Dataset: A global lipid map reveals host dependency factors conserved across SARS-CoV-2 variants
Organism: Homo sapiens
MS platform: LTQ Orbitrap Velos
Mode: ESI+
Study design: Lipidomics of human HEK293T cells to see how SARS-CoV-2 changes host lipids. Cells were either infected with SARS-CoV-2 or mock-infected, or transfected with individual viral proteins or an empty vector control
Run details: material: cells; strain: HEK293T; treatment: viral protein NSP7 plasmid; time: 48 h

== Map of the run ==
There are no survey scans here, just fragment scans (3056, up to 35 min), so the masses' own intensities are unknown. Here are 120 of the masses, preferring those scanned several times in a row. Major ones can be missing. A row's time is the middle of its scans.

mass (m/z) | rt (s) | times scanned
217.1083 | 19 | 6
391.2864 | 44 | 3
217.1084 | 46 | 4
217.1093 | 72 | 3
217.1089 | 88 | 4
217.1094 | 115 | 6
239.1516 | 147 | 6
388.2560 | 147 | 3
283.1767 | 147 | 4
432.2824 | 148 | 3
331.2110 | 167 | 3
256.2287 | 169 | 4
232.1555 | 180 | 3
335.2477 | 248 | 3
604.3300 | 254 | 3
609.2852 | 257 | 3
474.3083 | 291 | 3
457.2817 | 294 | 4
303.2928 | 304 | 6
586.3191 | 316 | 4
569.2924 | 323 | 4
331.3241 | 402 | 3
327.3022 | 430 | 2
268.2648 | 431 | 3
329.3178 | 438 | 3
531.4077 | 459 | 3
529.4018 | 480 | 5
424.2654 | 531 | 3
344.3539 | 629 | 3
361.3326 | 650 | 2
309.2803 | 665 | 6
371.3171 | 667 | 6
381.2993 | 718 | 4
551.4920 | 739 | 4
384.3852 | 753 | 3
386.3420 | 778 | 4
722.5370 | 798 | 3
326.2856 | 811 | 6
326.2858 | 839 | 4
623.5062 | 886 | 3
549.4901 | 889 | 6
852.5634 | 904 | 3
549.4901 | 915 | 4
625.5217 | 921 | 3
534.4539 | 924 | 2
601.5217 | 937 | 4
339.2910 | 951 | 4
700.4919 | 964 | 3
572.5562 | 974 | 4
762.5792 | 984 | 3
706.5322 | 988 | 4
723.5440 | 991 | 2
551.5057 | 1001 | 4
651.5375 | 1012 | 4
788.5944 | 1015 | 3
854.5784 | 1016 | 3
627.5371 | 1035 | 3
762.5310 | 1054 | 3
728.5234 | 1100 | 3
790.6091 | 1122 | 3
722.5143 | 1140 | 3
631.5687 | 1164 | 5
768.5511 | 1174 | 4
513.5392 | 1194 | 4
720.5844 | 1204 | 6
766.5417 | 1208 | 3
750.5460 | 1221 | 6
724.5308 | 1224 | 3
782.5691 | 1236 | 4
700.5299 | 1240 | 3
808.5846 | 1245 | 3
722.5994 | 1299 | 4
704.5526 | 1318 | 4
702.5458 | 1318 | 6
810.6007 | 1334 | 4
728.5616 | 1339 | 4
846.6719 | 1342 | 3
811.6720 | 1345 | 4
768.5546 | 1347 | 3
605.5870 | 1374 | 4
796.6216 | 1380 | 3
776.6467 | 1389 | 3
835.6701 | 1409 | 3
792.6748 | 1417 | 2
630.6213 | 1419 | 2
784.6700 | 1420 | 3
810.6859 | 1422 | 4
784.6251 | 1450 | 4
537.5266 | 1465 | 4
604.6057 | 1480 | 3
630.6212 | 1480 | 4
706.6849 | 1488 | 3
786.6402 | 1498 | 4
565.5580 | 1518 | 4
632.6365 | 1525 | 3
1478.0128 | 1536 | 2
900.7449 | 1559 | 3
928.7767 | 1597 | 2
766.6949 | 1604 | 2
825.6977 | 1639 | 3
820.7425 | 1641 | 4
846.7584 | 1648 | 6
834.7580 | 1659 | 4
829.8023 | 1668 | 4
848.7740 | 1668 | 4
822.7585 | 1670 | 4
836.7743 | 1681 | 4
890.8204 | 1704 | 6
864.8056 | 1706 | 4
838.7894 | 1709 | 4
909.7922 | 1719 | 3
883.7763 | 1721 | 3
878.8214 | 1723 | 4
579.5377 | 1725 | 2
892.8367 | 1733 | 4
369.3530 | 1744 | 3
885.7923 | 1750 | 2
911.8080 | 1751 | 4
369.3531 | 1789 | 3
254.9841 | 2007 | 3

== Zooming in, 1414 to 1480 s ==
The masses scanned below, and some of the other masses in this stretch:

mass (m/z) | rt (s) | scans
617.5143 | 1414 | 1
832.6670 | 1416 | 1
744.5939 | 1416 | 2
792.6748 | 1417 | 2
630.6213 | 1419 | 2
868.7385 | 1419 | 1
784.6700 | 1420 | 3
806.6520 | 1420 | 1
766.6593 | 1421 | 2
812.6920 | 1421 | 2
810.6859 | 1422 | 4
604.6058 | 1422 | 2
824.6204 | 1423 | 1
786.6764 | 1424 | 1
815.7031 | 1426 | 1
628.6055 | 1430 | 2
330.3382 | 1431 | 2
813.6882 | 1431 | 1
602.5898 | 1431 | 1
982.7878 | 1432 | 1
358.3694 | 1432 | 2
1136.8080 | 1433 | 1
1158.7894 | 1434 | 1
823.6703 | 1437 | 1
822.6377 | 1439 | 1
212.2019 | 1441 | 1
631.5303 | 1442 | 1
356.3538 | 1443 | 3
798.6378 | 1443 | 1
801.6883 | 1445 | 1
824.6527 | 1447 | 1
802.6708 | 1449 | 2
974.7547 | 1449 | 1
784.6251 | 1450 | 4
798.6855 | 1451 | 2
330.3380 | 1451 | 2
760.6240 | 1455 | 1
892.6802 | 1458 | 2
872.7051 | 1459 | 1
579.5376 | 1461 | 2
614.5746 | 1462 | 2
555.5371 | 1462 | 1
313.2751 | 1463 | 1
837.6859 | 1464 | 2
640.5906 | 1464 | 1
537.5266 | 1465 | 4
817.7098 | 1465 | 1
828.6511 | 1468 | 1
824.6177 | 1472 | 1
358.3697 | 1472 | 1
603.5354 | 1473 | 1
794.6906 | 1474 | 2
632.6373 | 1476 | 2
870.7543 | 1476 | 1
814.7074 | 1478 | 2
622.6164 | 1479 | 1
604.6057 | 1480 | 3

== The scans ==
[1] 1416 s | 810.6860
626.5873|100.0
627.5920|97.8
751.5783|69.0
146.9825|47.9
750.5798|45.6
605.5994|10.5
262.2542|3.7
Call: Ion formula probably C48H92NO8+.

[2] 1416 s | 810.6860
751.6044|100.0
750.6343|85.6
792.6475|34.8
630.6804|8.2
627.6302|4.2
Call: Ion formula probably C48H92NO8+. A better scan would help confirm this.

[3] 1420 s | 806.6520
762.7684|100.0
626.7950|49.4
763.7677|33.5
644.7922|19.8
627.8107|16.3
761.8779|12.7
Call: Ion formula probably C46H89NNaO8+. Another ion of the same compound would help confirm this.

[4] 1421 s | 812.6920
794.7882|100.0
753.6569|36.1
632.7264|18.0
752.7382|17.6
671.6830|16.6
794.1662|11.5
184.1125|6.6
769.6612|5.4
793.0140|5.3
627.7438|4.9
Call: Ion formula probably C48H92NO8+. The selected precursor is its M+2 isotope peak.

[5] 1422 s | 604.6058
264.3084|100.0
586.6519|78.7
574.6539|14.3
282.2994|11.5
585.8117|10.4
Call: The ion is C40H78NO2+. A better scan would help confirm this. Much of the strong signal is not assigned to this ion.

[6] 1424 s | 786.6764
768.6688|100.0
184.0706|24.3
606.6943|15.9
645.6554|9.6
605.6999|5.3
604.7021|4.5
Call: Ion formula probably C46H90NO8+. The selected precursor is its M+2 isotope peak.

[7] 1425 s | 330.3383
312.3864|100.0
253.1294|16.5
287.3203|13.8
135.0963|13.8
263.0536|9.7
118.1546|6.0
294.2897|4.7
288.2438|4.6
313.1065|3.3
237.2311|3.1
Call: Ion formula probably C20H44NO2+. Much of the strong signal is not assigned to this ion.

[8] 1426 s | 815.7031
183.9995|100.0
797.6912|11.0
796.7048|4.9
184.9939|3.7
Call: The ion is C47H96N2O6P+. A better scan would help confirm this.

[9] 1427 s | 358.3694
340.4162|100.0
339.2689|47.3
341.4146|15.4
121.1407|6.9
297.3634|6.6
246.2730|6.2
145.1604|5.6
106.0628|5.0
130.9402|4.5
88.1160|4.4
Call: Ion formula probably C22H48NO2+. Much of the strong signal is not assigned to this ion.

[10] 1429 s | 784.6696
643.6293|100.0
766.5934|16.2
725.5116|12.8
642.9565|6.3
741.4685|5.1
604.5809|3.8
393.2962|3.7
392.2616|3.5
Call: A weak lead: HexCer 40:1;O2, C46H89NO8, [M+H]+. A better scan would help confirm this.
Peak assignments: 643.6293 C43H81NO2+•

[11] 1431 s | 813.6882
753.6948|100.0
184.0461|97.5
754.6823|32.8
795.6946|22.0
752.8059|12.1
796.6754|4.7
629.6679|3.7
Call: Ion formula probably C47H94N2O6P+. A better scan would help confirm this.

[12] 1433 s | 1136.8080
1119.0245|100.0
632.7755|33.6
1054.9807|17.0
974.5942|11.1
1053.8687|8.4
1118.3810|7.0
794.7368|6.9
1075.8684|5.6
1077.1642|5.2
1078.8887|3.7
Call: Ion formula probably C60H114NO18+. A better scan would help confirm this. Much of the strong signal is not assigned to this ion.

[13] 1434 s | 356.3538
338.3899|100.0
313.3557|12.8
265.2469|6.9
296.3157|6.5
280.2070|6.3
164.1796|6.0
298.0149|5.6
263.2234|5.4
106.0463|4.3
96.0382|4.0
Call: Ion formula probably C22H46NO2+. Much of the strong signal is not assigned to this ion.

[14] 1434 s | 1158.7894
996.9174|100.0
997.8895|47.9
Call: Ion formula probably C60H113NNaO18+. Another ion of the same compound would help confirm this.

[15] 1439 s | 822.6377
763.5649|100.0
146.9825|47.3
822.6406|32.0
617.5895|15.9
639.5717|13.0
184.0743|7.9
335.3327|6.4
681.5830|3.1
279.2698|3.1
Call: Ion C46H90NNaO7P+, likely [M+Na]+ of C46H90NO7P; structure open. Likely class: Glycerophospholipids.
Peak assignments: 146.9825 C2H5NaO4P+; 335.3327 C23H43O+; 617.5895 C41H77O3+; 639.5717 C41H76NaO3+; 763.5649 C43H81NaO7P+ loss of C3H9N; 822.6406 precursor

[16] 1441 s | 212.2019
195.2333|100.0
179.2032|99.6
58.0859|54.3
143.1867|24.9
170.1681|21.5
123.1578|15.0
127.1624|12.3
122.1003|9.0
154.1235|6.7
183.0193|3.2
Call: Ion formula probably C13H26NO+. Much of the strong signal is not assigned to this ion.

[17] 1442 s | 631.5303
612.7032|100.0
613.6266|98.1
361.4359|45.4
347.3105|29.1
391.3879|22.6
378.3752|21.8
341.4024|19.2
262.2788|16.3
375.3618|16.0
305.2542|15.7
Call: Ion formula probably C38H72NaO5+. Another ion of the same compound would help confirm this.

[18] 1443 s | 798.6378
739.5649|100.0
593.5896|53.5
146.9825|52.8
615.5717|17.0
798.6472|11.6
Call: Likely the lipid PC O-36:0 (C44H90NO7P, [M+Na]+).
Peak assignments: 146.9825 C2H5NaO4P+; 593.5896 C39H77O3+; 615.5717 C39H76NaO3+; 739.5649 C41H81NaO7P+ loss of C3H9N; 798.6472 precursor

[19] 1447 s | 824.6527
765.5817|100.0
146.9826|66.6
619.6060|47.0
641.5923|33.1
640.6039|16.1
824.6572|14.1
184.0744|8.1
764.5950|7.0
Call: Ion formula probably C46H92NNaO7P+.
Peak assignments: 146.9826 C2H5NaO4P+; 619.6060 C41H79O3+; 640.6039 C41H79NNaO2+; 764.5950 C43H84NNaO6P+ loss of C3H8O; 765.5817 C43H83NaO7P+ loss of C3H9N; 824.6572 precursor

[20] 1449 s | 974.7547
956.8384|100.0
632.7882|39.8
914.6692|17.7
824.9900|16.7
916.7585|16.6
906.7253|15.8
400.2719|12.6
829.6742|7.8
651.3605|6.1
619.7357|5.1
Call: Ion formula probably C54H104NO13+. A better scan would help confirm this. Much of the strong signal is not assigned to this ion.

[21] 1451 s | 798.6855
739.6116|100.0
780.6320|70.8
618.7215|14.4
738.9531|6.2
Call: Ion formula probably C47H92NO8+. A better scan would help confirm this.
Peak assignments: 739.6116 C44H83O8+ loss of C3H9N

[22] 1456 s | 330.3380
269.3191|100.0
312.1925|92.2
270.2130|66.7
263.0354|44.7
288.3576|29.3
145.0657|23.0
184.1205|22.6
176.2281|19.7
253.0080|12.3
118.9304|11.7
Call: Ion formula probably C20H44NO2+. Much of the strong signal is not assigned to this ion.

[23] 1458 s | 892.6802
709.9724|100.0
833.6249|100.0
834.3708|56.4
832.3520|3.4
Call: The ion is C50H96NNaO8P+. A better scan would help confirm this. Much of the strong signal is not assigned to this ion.

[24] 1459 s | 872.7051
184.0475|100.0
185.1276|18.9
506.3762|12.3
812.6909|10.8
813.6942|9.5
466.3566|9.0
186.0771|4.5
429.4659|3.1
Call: Ion formula probably C50H97NO8P+. The selected precursor is its M+2 isotope peak.

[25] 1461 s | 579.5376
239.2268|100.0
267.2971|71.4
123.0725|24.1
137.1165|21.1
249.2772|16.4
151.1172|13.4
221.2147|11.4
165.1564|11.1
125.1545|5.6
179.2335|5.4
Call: The ion is C37H71O4+. A better scan would help confirm this. Much of the strong signal is not assigned to this ion.

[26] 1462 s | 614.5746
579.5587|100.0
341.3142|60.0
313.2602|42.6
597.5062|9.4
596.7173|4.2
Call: Ion formula probably C37H76NO5+.

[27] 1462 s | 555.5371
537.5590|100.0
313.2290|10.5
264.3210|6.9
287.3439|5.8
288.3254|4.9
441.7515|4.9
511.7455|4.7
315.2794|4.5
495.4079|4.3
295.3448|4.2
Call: Ion formula probably C35H71O4+. Another ion of the same compound would help confirm this. Much of the strong signal is not assigned to this ion.

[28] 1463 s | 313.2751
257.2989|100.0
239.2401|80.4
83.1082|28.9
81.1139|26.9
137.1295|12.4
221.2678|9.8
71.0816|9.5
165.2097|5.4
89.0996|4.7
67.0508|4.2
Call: Ion formula probably C19H37O3+. Much of the strong signal is not assigned to this ion.

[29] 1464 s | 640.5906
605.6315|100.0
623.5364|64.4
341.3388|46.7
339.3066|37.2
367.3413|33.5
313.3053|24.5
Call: Ion formula probably C39H78NO5+. Much of the strong signal is not assigned to this ion.

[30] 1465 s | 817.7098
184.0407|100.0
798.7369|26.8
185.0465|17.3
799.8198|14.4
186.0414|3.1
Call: Ion formula probably C47H96N2O6P+. The selected precursor is its M+2 isotope peak.

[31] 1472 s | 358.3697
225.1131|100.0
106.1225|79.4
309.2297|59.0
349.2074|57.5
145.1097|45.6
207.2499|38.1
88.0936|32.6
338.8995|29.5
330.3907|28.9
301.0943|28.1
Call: Ion formula probably C22H48NO2+.

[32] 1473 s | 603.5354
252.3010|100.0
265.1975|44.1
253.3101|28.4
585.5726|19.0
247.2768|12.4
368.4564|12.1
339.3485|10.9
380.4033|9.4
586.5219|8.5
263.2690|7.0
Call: Ion formula probably C37H72NaO4+. Another ion of the same compound would help confirm this.

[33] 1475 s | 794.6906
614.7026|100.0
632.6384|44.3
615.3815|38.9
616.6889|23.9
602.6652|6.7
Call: The ion is C48H92NO7+. A better scan would help confirm this. Much of the strong signal is not assigned to this ion.

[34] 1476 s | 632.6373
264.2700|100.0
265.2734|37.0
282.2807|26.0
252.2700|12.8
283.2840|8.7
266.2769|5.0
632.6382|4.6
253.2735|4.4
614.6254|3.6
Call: The ion is C42H82NO2+. Likely class: Sphingolipids.
Peak assignments: 252.2700 C17H34N+; 264.2700 C18H34N+; 282.2807 C18H36NO+; 632.6382 precursor

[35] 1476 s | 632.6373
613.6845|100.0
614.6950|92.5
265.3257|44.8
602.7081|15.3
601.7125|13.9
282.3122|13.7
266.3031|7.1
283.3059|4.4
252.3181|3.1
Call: Ion formula probably C42H82NO2+. A better scan would help confirm this. Much of the strong signal is not assigned to this ion.

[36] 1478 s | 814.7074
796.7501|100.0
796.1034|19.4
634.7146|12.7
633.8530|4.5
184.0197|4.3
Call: Ion formula probably C48H94NO8+. The selected precursor is its M+2 isotope peak.

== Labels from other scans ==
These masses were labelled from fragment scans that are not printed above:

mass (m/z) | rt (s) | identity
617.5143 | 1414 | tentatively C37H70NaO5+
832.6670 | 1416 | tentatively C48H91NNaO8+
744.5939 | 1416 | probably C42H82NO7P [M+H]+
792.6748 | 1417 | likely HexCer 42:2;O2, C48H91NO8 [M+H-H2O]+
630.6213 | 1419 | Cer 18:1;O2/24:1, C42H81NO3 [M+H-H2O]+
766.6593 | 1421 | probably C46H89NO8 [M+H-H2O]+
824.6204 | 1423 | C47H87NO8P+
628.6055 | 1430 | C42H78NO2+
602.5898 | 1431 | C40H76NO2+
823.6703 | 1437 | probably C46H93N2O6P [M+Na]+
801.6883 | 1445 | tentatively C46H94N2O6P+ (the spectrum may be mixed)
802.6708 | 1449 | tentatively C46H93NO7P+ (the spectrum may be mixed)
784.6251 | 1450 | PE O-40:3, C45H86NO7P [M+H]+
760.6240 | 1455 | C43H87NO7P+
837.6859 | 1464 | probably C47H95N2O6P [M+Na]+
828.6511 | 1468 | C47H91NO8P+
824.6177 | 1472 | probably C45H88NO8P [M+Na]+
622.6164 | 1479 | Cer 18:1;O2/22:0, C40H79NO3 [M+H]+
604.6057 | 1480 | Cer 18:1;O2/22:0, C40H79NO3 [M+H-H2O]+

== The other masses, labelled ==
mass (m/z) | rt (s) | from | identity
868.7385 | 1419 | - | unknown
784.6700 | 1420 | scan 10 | tentatively HexCer 40:1;O2, C46H89NO8 [M+H]+
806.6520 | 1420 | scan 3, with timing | probably [M+Na]+ of the molecule that gives 784.6700 (tentatively HexCer 40:1;O2)
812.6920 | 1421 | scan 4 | perhaps an isotope peak of C48H92NO8+
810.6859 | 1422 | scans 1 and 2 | tentatively C48H92NO8+
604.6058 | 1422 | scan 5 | probably C40H78NO2+ (the spectrum may be mixed)
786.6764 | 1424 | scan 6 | perhaps an isotope peak of C46H90NO8+
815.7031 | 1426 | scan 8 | probably C47H96N2O6P+
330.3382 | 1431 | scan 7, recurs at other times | tentatively C20H44NO2+ (the spectrum may be mixed) (perhaps background, or a peak's tail)
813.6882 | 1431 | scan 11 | tentatively C47H94N2O6P+
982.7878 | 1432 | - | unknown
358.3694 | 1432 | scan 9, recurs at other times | tentatively C22H48NO2+ (the spectrum may be mixed) (perhaps background, or a peak's tail)
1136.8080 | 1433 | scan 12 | tentatively C60H114NO18+ (the spectrum may be mixed)
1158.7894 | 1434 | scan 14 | tentatively C60H113NNaO18+
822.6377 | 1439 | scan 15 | probably C46H90NO7P [M+Na]+
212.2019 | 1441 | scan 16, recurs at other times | tentatively C13H26NO+ (the spectrum may be mixed) (perhaps background, or a peak's tail)
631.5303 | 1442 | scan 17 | tentatively C38H72NaO5+
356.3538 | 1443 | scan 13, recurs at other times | tentatively C22H46NO2+ (the spectrum may be mixed) (perhaps background, or a peak's tail)
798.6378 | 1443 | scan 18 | likely PC O-36:0, C44H90NO7P [M+Na]+
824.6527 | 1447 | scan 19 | tentatively C46H92NNaO7P+
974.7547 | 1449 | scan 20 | tentatively C54H104NO13+ (the spectrum may be mixed)
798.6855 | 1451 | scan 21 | tentatively C47H92NO8+
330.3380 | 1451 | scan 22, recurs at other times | tentatively C20H44NO2+ (the spectrum may be mixed) (perhaps background, or a peak's tail)
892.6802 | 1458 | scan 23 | probably C50H96NNaO8P+ (the spectrum may be mixed)
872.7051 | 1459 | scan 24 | perhaps an isotope peak of C50H97NO8P+
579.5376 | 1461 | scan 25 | probably C37H71O4+ (the spectrum may be mixed)
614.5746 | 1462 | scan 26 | tentatively C37H76NO5+
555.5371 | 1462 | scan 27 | tentatively C35H71O4+ (the spectrum may be mixed)
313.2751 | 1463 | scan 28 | tentatively C19H37O3+ (the spectrum may be mixed)
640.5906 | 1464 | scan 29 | tentatively C39H78NO5+ (the spectrum may be mixed)
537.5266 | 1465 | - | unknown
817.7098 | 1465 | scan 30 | perhaps an isotope peak of C47H96N2O6P+
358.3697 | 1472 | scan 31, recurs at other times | tentatively C22H48NO2+ (perhaps background, or a peak's tail)
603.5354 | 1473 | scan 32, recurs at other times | tentatively C37H72NaO4+ (perhaps background, or a peak's tail)
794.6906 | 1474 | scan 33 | probably C48H92NO7+ (the spectrum may be mixed)
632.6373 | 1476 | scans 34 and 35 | C42H82NO2+
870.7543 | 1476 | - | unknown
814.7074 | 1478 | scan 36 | perhaps an isotope peak of C48H94NO8+

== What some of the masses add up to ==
- At 1420 s, 2 masses probably come from one molecule, tentatively HexCer 40:1;O2 (C46H89NO8): 784.6700 [M+H]+ and 806.6520 [M+Na]+.